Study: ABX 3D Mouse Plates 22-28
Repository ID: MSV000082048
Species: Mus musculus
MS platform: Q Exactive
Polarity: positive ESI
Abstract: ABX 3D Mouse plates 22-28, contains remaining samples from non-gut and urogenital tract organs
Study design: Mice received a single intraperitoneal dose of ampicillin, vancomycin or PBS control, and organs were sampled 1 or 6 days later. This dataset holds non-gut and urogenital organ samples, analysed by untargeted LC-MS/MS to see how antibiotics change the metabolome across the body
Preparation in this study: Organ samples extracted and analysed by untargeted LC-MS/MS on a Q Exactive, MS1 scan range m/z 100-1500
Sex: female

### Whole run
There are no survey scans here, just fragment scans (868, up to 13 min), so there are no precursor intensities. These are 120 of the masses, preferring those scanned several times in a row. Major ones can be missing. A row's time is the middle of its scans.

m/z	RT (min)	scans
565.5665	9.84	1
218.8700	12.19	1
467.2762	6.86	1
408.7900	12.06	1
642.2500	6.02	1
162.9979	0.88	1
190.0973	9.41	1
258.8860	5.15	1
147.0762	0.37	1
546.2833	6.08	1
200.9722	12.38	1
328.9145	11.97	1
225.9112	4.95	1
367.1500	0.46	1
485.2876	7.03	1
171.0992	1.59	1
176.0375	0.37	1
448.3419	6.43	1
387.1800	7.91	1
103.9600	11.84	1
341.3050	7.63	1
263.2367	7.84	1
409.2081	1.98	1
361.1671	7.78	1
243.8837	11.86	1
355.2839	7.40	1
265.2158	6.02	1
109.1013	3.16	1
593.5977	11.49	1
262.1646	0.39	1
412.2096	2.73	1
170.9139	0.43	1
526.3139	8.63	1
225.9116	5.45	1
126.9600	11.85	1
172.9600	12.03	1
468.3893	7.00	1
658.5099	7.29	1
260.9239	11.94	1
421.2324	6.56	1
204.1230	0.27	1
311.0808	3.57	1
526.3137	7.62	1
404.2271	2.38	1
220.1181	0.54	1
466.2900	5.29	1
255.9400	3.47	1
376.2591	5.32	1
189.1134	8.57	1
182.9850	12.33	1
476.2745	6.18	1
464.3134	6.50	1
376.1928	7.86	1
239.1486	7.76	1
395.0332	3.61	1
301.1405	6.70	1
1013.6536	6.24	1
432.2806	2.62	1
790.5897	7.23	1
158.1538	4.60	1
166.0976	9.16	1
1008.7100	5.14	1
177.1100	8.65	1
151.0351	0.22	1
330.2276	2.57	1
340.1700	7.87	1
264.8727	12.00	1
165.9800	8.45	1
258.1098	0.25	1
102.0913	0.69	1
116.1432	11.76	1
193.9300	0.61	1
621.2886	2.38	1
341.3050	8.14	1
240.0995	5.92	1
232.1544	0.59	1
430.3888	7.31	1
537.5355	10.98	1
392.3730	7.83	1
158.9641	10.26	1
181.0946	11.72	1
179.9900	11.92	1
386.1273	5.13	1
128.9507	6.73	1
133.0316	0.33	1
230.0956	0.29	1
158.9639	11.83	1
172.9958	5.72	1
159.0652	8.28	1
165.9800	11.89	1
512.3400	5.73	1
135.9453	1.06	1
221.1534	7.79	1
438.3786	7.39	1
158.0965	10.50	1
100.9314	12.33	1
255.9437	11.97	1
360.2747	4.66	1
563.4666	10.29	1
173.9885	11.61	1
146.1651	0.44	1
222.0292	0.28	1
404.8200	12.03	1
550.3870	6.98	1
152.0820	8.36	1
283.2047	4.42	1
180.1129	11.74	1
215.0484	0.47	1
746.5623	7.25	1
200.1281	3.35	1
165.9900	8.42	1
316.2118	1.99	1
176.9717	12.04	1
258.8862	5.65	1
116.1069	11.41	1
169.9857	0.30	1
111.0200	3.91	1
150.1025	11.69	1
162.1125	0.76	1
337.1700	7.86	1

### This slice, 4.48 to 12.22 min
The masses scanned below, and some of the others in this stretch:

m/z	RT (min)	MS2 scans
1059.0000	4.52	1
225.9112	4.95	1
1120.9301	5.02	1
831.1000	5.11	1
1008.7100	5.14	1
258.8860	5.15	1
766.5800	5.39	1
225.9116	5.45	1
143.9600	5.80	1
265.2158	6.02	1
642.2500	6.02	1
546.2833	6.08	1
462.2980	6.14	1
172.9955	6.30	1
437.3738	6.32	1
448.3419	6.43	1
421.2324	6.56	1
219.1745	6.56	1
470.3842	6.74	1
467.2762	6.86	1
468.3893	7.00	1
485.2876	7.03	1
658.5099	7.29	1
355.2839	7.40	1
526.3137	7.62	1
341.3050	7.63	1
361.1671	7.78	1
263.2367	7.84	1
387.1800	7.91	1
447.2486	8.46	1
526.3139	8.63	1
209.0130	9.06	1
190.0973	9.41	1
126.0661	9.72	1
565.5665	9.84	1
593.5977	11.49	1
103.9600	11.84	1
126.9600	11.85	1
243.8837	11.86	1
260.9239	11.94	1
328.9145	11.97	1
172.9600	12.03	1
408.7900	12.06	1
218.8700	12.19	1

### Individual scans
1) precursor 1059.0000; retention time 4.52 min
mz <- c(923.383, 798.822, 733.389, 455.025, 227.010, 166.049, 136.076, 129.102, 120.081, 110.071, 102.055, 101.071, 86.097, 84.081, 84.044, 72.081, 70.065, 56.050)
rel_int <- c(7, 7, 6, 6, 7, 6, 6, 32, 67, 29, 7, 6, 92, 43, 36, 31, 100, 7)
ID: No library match. No confident formula. Small ions: 136.076 C8H10NO+, 129.102 C6H13N2O+, 120.081 C8H10N+, 110.071 C5H8N3+, 102.055 C4H8NO2+, 101.071 C4H9N2O+, 86.097 C5H12N+, 84.081 C5H10N+, 84.044 C4H6NO+, 72.081 C4H10N+, 70.065 C4H8N+. Often a marker: 120.081 (phenylalanine immonium), 110.071 (histidine immonium), 86.097 (leucine or isoleucine immonium); isomers are possible.

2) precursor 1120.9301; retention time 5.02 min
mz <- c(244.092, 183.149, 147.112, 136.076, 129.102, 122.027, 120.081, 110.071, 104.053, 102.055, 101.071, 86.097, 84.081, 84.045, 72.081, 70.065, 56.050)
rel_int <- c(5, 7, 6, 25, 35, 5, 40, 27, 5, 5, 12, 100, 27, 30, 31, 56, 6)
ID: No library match. No confident formula. Small ions: 136.076 C8H10NO+, 129.102 C6H13N2O+, 120.081 C8H10N+, 110.071 C5H8N3+, 101.071 C4H9N2O+, 86.097 C5H12N+, 84.081 C5H10N+, 84.045 C4H6NO+, 72.081 C4H10N+, 70.065 C4H8N+, 56.050 C3H6N+. Often a marker: 136.076 (tyrosine immonium), 120.081 (phenylalanine immonium), 110.071 (histidine immonium); isomers are possible.

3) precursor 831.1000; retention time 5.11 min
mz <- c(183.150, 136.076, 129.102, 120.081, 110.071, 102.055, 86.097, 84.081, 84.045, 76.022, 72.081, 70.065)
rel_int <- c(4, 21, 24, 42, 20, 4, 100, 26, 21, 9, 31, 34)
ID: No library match. No confident formula. Small ions: 136.076 C8H10NO+, 129.102 C6H13N2O+, 120.081 C8H10N+, 110.071 C5H8N3+, 86.097 C5H12N+, 84.081 C5H10N+, 84.045 C4H6NO+, 72.081 C4H10N+, 70.065 C4H8N+. Often a marker: 136.076 (tyrosine immonium), 120.081 (phenylalanine immonium), 110.071 (histidine immonium); isomers are possible.

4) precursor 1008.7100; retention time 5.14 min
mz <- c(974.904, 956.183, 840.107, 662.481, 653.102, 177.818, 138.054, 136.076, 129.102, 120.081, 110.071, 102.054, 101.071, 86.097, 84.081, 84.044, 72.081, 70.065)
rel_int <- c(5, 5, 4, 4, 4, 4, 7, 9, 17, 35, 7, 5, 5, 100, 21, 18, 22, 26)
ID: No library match. No confident formula. Small ions: 136.076 C8H10NO+, 129.102 C6H13N2O+, 120.081 C8H10N+, 110.071 C5H8N3+, 102.054 C4H8NO2+, 86.097 C5H12N+, 84.081 C5H10N+, 84.044 C4H6NO+, 72.081 C4H10N+, 70.065 C4H8N+. Often a marker: 120.081 (phenylalanine immonium), 86.097 (leucine or isoleucine immonium), 84.081 (lysine or pipecolate immonium); isomers are possible.

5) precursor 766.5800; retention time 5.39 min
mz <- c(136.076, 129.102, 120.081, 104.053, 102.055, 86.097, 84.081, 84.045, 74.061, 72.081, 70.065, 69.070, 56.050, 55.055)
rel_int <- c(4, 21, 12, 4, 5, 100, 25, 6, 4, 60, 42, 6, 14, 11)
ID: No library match. No confident formula. Small ions: 129.102 C6H13N2O+, 120.081 C8H10N+, 86.097 C5H12N+, 84.081 C5H10N+, 84.045 C4H6NO+, 72.081 C4H10N+, 70.065 C4H8N+, 69.070 C5H9+. Often a marker: 86.097 (leucine or isoleucine immonium), 84.081 (lysine or pipecolate immonium), 70.065 (proline immonium); isomers are possible.

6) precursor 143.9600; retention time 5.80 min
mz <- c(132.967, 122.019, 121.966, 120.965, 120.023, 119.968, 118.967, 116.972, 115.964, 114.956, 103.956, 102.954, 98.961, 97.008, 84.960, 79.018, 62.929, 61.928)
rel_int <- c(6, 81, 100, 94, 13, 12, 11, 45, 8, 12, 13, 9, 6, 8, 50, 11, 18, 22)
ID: Likely inorganic or metal-containing ion. Estimated probability 0.80.

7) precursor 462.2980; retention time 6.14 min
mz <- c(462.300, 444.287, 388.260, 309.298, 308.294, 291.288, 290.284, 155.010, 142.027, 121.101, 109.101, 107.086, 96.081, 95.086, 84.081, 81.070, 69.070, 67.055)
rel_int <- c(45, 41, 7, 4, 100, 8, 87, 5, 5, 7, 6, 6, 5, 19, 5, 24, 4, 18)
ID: Probably LPE O-18:3, C23H44NO6P, as [M+H]+. Estimated probability 0.84.
Peak assignments: 67.055 = C5H7+; 69.070 = C5H9+; 81.070 = C6H9+; 84.081 = C5H10N+; 95.086 = C7H11+; 96.081 = C6H10N+; 107.086 = C8H11+; 109.101 = C8H13+; 121.101 = C9H13+; 142.027 = C2H9NO4P+; 155.010 = C3H8O5P+; 290.284 = C20H36N+; 308.294 = C20H38NO+; 388.260 = C20H39NO4P+ (C3H6O2 lost); 444.287 = C23H43NO5P+ (H2O lost); 462.300 = precursor

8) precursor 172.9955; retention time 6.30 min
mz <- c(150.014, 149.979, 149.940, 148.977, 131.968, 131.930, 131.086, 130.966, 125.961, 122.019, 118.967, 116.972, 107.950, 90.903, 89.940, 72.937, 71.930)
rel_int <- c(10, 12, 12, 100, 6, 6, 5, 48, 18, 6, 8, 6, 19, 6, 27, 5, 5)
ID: Likely inorganic or metal-containing ion. Estimated probability 0.80.

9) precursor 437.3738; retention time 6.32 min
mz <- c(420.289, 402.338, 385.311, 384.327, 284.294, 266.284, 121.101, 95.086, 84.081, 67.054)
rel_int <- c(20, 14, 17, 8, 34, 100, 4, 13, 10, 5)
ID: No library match. Tentative formulas, best first: C26H49N2O3+ 0.46. Small ions: 95.086 C7H11+, 84.081 C5H10N+.

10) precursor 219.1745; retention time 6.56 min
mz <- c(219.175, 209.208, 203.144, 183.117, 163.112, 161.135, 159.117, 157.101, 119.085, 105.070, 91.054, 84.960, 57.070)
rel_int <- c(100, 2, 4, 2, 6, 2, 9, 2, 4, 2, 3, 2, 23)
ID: C15H23O+; most likely C15H22O as [M+H]+. No structure assigned. Estimated probability 0.82.
Candidates for C15H22O [M+H]+, with the chance of each: 3,5-Di-tert-butylbenzaldehyde, CC(C)(C)c1cc(C=O)cc(C(C)(C)C)c1 0.20; something else 0.80
Peak assignments: 57.070 = C4H9+; 91.054 = C7H7+; 105.070 = C8H9+; 119.085 = C9H11+; 157.101 = C12H13+; 159.117 = C12H15+ (C3H8O lost); 163.112 = C11H15O+ (C4H8 lost); 203.144 = C14H19O+ (CH4 lost); 219.175 = precursor

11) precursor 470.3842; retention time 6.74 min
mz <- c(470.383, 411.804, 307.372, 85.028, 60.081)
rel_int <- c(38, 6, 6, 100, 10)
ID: Tentative composition C27H52NO5+. Estimated probability 0.64. Class: Fatty Acyls.
Peak assignments: 60.081 = C3H10N+; 85.028 = C4H5O2+; 470.383 = precursor

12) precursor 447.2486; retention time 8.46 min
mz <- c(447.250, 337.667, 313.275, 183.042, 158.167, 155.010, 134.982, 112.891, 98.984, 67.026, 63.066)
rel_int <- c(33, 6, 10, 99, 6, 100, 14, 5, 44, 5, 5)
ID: Tentative composition C20H41NaO7P+. This scan alone may not settle the call. Estimated probability 0.67.
Candidates for C20H41O7P [M+Na]+, with the chance of each: CCCCCCCCCCCCCCCC(=O)OCC(O)COP(=O)(O)OC 0.38; something else 0.62
Peak assignments: 134.982 = CH5NaO4P+; 313.275 = C19H37O3+; 447.250 = precursor

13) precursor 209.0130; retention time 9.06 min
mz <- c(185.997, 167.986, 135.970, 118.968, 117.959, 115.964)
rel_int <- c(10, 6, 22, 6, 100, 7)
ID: Likely inorganic or metal-containing ion. Estimated probability 0.80.

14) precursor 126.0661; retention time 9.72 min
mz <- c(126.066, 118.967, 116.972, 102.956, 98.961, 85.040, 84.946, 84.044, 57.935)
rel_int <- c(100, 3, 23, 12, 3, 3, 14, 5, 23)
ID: Tentative composition C5H8N3O+.

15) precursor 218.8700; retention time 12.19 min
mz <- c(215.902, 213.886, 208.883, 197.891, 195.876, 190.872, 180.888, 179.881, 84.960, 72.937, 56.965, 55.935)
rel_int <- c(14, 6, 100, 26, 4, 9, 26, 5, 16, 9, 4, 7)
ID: Likely inorganic or metal-containing ion. Estimated probability 0.80.

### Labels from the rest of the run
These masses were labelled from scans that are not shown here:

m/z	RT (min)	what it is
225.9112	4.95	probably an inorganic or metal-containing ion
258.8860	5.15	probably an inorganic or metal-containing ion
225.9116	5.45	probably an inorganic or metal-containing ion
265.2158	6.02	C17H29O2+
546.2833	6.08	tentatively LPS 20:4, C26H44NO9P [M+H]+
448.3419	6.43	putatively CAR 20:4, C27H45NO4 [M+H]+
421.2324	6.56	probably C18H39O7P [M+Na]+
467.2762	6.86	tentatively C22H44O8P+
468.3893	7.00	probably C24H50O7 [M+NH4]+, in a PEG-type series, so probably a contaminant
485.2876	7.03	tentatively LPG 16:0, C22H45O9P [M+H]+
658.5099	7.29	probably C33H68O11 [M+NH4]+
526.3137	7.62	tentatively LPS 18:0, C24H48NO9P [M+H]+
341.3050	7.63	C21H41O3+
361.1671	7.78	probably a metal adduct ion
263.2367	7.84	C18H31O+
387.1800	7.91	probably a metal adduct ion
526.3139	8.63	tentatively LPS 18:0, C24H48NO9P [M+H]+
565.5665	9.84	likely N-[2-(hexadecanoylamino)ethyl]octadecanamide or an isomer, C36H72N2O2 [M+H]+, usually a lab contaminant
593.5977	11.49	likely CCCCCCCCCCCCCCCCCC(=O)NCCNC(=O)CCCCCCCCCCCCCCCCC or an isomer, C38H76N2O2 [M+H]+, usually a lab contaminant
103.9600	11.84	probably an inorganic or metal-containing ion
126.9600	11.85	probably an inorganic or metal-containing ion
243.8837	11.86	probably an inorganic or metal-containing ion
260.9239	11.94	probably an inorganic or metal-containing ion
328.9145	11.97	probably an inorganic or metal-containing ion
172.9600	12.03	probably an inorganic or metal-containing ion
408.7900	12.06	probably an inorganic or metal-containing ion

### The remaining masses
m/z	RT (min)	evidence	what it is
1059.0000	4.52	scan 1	unlabelled
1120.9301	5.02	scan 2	unlabelled
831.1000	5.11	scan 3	unlabelled
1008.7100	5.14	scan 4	unlabelled
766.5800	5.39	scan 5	unlabelled
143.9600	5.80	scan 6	probably an inorganic or metal-containing ion
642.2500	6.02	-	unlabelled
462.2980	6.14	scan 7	likely LPE O-18:3, C23H44NO6P [M+H]+
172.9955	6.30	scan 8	probably an inorganic or metal-containing ion
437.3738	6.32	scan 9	unlabelled
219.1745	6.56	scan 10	probably C15H22O [M+H]+
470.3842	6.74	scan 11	tentatively C27H52NO5+
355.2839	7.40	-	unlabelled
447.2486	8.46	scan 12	tentatively C20H41NaO7P+
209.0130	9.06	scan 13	probably an inorganic or metal-containing ion
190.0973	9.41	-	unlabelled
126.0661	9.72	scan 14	tentatively C5H8N3O+
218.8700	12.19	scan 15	probably an inorganic or metal-containing ion